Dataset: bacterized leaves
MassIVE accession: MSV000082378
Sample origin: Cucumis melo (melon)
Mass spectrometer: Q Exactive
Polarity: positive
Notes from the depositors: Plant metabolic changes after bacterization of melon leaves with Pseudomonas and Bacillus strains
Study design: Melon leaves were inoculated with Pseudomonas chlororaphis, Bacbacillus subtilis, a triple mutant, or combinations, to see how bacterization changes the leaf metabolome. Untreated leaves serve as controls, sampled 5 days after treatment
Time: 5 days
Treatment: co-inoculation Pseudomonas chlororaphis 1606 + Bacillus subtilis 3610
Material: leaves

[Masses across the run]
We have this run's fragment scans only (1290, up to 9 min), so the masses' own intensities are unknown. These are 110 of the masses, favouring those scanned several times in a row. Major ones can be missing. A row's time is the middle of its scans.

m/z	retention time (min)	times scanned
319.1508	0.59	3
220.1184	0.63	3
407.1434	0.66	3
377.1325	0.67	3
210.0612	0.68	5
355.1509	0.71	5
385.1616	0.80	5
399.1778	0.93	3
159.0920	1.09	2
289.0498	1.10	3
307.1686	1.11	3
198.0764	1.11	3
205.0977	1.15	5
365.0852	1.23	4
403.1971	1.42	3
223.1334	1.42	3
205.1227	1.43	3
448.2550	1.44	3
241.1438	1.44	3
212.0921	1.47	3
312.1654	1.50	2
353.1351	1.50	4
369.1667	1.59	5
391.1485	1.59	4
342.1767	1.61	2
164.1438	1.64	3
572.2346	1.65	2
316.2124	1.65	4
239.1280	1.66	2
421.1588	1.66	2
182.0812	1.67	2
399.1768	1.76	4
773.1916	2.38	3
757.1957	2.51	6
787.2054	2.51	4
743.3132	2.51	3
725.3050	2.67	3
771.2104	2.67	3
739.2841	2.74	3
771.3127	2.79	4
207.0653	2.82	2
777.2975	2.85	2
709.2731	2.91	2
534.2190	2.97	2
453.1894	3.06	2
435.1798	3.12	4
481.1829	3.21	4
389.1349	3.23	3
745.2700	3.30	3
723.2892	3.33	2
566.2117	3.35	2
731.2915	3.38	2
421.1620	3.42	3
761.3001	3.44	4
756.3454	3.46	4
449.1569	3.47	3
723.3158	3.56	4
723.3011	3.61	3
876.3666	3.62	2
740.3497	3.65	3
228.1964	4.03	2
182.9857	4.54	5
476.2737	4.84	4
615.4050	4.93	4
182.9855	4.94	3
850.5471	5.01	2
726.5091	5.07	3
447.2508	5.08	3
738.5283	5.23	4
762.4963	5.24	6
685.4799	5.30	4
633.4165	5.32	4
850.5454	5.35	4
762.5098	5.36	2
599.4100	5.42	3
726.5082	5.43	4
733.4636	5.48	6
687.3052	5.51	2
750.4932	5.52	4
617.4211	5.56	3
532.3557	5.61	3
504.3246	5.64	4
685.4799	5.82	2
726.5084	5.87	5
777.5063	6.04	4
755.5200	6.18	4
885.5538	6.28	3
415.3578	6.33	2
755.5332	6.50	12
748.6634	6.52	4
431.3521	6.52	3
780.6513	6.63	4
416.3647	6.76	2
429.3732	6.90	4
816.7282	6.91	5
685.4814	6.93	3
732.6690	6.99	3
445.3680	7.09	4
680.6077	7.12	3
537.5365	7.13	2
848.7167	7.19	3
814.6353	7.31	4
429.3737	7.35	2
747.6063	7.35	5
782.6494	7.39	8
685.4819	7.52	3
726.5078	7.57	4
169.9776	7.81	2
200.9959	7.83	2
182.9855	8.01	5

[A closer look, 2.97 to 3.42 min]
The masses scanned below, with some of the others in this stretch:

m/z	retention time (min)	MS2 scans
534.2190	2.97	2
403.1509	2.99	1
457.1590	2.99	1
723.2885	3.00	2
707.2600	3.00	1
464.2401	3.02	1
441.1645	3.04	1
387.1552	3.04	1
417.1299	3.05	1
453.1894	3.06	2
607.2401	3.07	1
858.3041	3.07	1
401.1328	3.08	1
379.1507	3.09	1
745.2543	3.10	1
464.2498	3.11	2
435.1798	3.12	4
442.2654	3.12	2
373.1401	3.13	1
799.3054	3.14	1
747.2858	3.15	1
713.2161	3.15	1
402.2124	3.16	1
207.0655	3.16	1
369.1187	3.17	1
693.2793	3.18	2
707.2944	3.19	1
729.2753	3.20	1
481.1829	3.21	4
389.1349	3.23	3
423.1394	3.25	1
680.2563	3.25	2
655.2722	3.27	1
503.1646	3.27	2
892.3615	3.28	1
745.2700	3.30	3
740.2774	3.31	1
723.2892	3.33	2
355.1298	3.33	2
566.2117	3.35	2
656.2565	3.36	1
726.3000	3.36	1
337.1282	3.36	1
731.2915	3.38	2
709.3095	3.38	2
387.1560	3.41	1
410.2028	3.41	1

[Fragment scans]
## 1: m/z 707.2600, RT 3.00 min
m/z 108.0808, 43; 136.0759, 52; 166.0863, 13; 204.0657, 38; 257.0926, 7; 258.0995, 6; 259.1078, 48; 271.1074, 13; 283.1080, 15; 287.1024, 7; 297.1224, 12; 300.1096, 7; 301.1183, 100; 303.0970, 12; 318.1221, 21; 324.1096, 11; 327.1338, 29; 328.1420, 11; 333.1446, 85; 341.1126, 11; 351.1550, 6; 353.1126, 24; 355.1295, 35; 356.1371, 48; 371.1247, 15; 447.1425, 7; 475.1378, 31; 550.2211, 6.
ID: Small ions: 136.0759 C8H10NO+, 108.0808 C7H10N+. Often a marker: 136.0759 (tyrosine immonium); isomers are possible.

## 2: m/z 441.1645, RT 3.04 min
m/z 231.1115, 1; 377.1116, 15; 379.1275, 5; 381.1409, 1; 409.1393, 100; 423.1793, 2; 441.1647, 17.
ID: Formula candidates: C21H26N2NaO7+, score 0.17. Neutral losses: CH4O to 409.1393.

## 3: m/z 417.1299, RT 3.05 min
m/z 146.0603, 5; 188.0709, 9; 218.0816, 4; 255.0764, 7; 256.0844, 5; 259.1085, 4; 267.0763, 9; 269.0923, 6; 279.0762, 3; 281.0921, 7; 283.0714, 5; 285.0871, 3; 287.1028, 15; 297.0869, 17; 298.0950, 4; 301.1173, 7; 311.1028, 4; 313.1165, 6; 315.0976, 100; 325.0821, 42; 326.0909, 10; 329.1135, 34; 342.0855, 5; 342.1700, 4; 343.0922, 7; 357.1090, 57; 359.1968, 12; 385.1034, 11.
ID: Fragments: 357.1090 C18H17N2O6+, 325.0821 C17H13N2O5+, 315.0976 C16H15N2O5+. C20H21N2O8+; most likely C20H20N2O8 as [M+H]+. No structure assigned.

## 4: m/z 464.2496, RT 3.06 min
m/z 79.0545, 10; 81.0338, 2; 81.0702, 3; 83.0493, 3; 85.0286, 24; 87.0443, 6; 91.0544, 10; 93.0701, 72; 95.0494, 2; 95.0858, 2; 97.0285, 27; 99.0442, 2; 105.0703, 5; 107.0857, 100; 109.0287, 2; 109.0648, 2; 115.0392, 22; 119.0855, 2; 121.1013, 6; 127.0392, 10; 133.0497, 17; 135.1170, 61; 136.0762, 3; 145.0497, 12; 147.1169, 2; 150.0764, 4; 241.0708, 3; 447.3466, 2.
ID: Peaks explained: 135.1170 C10H15+, 107.0857 C8H11+, 97.0285 C5H5O2+, 93.0701 C7H9+. [M+NH4]+ of C21H34O10; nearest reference CC1(C)C2CC=C(COC3OC(COC4OCC(O)(CO)C4O)C(O)C(O)C3O)C1C2, or a close isomer.

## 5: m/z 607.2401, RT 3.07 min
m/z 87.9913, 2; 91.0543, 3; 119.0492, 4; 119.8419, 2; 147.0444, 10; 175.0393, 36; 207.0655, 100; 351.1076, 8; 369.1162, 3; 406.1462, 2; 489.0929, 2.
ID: Fragments: 351.1076 C17H19O8+, 207.0655 C11H11O4+, 175.0393 C10H7O3+, 147.0444 C9H7O2+. Ion formula C30H39O13+; adduct and structure open.

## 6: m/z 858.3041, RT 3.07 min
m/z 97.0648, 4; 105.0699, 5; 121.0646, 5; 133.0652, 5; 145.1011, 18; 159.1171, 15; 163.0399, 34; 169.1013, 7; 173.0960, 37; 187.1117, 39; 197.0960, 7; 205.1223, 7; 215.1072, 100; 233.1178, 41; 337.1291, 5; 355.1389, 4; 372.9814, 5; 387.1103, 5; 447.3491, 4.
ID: Assigned product ions: 233.1178 C14H17O3+, 215.1072 C14H15O2+, 187.1117 C13H15O+. Ion formula probably C38H52NO21+.

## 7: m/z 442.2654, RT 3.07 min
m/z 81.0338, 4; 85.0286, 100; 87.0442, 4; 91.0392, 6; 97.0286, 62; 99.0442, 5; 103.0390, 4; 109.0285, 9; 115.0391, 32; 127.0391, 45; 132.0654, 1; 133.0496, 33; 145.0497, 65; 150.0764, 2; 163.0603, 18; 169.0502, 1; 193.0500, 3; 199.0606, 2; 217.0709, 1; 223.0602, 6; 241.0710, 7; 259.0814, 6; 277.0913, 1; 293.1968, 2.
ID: Assigned ions: 145.0497 C6H9O4+, 85.0286 C4H5O2+. [M+NH4]+ of 2-octoxy-6-[[(2S,3R,4S,5R)-3,4,5-trihydroxyoxan-2-yl]oxymethyl]oxane-3,4,5-triol (C19H36O10); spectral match. CCCCCCCCOC1OC(COC2OCC(O)C(O)C2O)C(O)C(O)C1O No standard was run, so an isomer is possible.

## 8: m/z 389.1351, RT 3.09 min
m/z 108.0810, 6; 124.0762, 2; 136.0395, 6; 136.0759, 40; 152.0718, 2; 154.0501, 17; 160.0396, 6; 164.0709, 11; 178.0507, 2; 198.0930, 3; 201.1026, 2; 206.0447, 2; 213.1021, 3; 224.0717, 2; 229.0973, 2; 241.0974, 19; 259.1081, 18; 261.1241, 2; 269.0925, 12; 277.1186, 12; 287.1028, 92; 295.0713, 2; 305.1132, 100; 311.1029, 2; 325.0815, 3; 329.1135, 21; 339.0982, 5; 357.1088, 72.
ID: Fragments: 357.1088 C18H17N2O6+, 305.1132 C15H17N2O5+, 287.1028 C15H15N2O4+. C19H21N2O7+; most likely C19H20N2O7 as [M+H]+. No structure assigned.

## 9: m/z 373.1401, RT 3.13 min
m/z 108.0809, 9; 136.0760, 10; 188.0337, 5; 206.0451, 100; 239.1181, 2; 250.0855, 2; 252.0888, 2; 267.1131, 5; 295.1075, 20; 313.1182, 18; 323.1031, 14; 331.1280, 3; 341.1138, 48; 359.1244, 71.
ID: Fragment formulas: 359.1244 C18H19N2O6+, 341.1138 C18H17N2O5+, 206.0451 C10H8NO4+. C19H21N2O6+; most likely C19H20N2O6 as [M+H]+. No structure assigned.

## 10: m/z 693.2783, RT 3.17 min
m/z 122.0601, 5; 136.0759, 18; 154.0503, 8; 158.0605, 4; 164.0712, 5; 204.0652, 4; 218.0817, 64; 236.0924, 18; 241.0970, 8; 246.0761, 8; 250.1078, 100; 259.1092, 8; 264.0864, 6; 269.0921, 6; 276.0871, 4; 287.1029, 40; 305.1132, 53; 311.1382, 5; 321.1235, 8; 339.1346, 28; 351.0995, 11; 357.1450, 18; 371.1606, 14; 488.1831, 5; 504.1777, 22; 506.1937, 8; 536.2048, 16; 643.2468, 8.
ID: Formula candidates: C35H41N4O11+, score 0.10. Small ions: 154.0503 C7H8NO3+, 136.0759 C8H10NO+, 122.0601 C7H8NO+. Often a marker: 136.0759 (tyrosine immonium); isomers are possible.

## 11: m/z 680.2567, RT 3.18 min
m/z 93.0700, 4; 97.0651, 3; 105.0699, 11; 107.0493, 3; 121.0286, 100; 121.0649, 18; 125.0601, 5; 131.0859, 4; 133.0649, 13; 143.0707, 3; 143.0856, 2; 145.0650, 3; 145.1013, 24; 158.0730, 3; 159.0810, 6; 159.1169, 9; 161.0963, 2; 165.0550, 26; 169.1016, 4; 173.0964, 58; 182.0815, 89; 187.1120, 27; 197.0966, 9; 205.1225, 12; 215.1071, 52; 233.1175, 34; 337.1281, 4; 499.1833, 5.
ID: Formula candidates: C32H42NO15+, score 0.76. Top candidate: [M+NH4]+ of C32H38O15. If C32H42NO15+: fragments: 233.1175 C14H17O3+, 215.1071 C14H15O2+, 187.1120 C13H15O+, 182.0815 C9H12NO3+, 173.0964 C12H13O+, 121.0286 C7H5O2+.

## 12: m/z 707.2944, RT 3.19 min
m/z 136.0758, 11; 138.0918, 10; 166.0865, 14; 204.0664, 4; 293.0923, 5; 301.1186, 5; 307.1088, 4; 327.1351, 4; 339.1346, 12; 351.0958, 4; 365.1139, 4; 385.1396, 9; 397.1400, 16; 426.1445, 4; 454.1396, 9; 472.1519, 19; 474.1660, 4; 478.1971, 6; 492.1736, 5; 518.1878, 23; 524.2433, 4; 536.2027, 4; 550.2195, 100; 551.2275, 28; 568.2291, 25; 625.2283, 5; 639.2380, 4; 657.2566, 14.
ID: Fragment formulas: 568.2291 C29H34N3O9+, 551.2275 C31H35O9+, 550.2195 C29H32N3O8+, 472.1519 C26H22N3O6+, 397.1400 C21H21N2O6+, 166.0865 C9H12NO2+. C36H43N4O11+; most likely C36H42N4O11 as [M+H]+. No structure assigned.

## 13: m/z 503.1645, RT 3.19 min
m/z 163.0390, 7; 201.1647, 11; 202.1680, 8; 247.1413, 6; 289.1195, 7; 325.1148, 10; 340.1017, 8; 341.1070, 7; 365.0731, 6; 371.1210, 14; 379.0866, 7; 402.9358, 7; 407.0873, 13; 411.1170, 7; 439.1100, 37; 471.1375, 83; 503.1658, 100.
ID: Ion formula probably C22H28N2NaO10+. This ion alone may not settle the call.

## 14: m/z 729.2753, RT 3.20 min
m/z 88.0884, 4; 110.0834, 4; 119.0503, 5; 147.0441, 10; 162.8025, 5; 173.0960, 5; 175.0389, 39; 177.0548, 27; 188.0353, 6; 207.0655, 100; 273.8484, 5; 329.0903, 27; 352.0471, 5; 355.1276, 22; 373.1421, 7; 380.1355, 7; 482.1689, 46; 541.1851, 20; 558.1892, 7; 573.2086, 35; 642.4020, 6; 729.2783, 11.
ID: Elutes with scan 12, and together they fit one molecule, C36H42N4O11, as [M+H]+ there and [M+Na]+ here. The ion is then C36H42N4NaO11+.

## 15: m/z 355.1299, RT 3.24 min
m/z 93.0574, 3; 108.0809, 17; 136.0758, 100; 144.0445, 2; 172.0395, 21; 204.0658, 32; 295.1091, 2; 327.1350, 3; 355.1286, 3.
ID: Ion formula probably C19H19N2O5+. This ion alone may not settle the call.

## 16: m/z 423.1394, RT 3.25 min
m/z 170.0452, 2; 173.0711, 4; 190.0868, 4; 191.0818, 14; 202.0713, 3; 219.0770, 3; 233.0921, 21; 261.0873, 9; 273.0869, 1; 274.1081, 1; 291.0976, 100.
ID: Formula candidates: C19H23N2O9+, score 0.24. Neutral losses: C5H8O4 to 291.0976.

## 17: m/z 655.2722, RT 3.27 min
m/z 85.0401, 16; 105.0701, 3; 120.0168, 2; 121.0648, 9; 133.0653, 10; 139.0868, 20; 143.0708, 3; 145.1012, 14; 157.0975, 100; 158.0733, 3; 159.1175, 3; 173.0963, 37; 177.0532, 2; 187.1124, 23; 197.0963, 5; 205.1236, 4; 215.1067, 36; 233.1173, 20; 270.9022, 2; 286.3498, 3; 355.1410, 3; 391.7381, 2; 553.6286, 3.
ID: Formula candidates: C30H43N2O14+, score 0.50. Top candidate: [M+NH4]+ of C30H39NO14. Small ions: 157.0975 C7H13N2O2+, 145.1012 C11H13+, 139.0868 C7H11N2O+, 121.0648 C8H9O+, 85.0401 C3H5N2O+.

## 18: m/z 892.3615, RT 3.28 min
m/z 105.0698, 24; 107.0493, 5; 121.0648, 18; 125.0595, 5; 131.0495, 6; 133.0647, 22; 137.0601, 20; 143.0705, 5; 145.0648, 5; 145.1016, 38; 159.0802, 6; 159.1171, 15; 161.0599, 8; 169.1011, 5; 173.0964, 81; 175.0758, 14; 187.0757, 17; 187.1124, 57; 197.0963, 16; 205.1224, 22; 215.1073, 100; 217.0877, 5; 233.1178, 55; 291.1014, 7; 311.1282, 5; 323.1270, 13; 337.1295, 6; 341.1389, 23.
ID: Ion formula probably C43H58NO19+. This scan alone may not settle the call.

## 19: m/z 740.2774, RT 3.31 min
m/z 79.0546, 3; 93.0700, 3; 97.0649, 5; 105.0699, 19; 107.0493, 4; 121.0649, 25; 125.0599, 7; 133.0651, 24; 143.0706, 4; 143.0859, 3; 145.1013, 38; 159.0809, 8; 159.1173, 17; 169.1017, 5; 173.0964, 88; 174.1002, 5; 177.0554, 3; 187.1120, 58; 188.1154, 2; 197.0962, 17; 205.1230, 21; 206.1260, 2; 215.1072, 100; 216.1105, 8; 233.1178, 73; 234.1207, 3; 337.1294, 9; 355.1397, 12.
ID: Formula candidates: C34H46NO17+, score 0.70. Top candidate: [M+NH4]+ of C34H42O17. If C34H46NO17+: peaks explained: 233.1178 C14H17O3+, 215.1072 C14H15O2+, 187.1120 C13H15O+, 173.0964 C12H13O+.

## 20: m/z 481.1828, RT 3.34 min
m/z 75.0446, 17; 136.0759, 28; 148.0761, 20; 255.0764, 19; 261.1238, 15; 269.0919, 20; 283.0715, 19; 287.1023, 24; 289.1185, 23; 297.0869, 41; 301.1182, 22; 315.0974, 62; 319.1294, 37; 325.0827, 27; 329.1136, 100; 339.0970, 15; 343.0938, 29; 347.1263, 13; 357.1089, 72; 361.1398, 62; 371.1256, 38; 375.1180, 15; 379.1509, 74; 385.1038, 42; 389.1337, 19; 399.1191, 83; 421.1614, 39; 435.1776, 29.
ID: Assigned ions: 399.1191 C20H19N2O7+, 379.1509 C18H23N2O7+, 329.1136 C17H17N2O5+. Ion formula probably C22H29N2O10+.

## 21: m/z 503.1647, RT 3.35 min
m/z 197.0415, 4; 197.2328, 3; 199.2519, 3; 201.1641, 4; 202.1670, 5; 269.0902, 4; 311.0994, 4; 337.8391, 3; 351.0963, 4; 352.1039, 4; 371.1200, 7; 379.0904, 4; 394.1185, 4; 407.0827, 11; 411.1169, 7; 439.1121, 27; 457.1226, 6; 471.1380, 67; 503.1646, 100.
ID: Formula candidates: C22H28N2NaO10+, score 0.37. Neutral losses: CH4O to 471.1380.

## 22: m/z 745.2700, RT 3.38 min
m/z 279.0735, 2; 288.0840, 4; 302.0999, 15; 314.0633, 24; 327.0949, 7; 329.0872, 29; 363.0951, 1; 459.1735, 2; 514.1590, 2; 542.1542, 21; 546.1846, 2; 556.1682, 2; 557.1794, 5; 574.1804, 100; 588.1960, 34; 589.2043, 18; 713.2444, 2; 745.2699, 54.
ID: Formula candidates: C36H42N4NaO12+, score 0.08.

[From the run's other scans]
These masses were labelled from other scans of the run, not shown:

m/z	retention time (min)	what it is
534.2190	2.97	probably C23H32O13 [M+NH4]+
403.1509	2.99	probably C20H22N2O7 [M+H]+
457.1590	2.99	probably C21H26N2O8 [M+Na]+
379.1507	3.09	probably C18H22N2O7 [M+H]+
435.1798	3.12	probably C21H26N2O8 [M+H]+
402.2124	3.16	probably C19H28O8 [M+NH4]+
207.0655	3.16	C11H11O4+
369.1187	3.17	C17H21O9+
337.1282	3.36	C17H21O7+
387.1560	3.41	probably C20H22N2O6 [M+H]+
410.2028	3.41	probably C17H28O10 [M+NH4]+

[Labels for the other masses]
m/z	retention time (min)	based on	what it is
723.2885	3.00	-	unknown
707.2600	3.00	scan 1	unknown
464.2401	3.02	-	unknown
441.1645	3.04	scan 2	unknown
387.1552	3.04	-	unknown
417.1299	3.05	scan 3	probably C20H20N2O8 [M+H]+
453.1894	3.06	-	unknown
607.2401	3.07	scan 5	C30H39O13+
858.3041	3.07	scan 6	tentatively C38H52NO21+
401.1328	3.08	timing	probably [M+Na]+ of the molecule that gives 379.1507 (C18H22N2O7)
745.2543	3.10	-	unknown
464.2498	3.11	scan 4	tentatively CC1(C)C2CC=C(COC3OC(COC4OCC(O)(CO)C4O)C(O)C(O)C3O)C1C2 or an isomer, C21H34O10 [M+NH4]+
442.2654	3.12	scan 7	putatively 2-octoxy-6-[[(2S,3R,4S,5R)-3,4,5-trihydroxyoxan-2-yl]oxymethyl]oxane-3,4,5-triol or an isomer, C19H36O10 [M+NH4]+
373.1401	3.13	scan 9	probably C19H20N2O6 [M+H]+
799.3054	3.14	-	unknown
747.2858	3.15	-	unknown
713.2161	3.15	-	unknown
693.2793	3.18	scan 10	unknown
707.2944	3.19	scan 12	probably C36H42N4O11 [M+H]+
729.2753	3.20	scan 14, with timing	probably [M+Na]+ of the molecule that gives 707.2944 (C36H42N4O11)
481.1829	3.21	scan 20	tentatively C22H29N2O10+
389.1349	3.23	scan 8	probably C19H20N2O7 [M+H]+
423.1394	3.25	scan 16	unknown
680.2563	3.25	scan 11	unknown
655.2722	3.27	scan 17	unknown
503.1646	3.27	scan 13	tentatively C22H28N2NaO10+
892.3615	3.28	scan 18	tentatively C43H58NO19+
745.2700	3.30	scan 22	unknown
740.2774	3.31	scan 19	unknown
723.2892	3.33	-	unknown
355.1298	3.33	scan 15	tentatively C19H19N2O5+
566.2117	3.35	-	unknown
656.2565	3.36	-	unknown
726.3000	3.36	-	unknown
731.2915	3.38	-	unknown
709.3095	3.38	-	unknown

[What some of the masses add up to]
- At 3.09 min, 2 masses probably come from one molecule, C18H22N2O7: 379.1507 [M+H]+ and 401.1328 [M+Na]+.
- At 3.19 min, 2 masses probably come from one molecule, C36H42N4O11: 707.2944 [M+H]+ and 729.2753 [M+Na]+.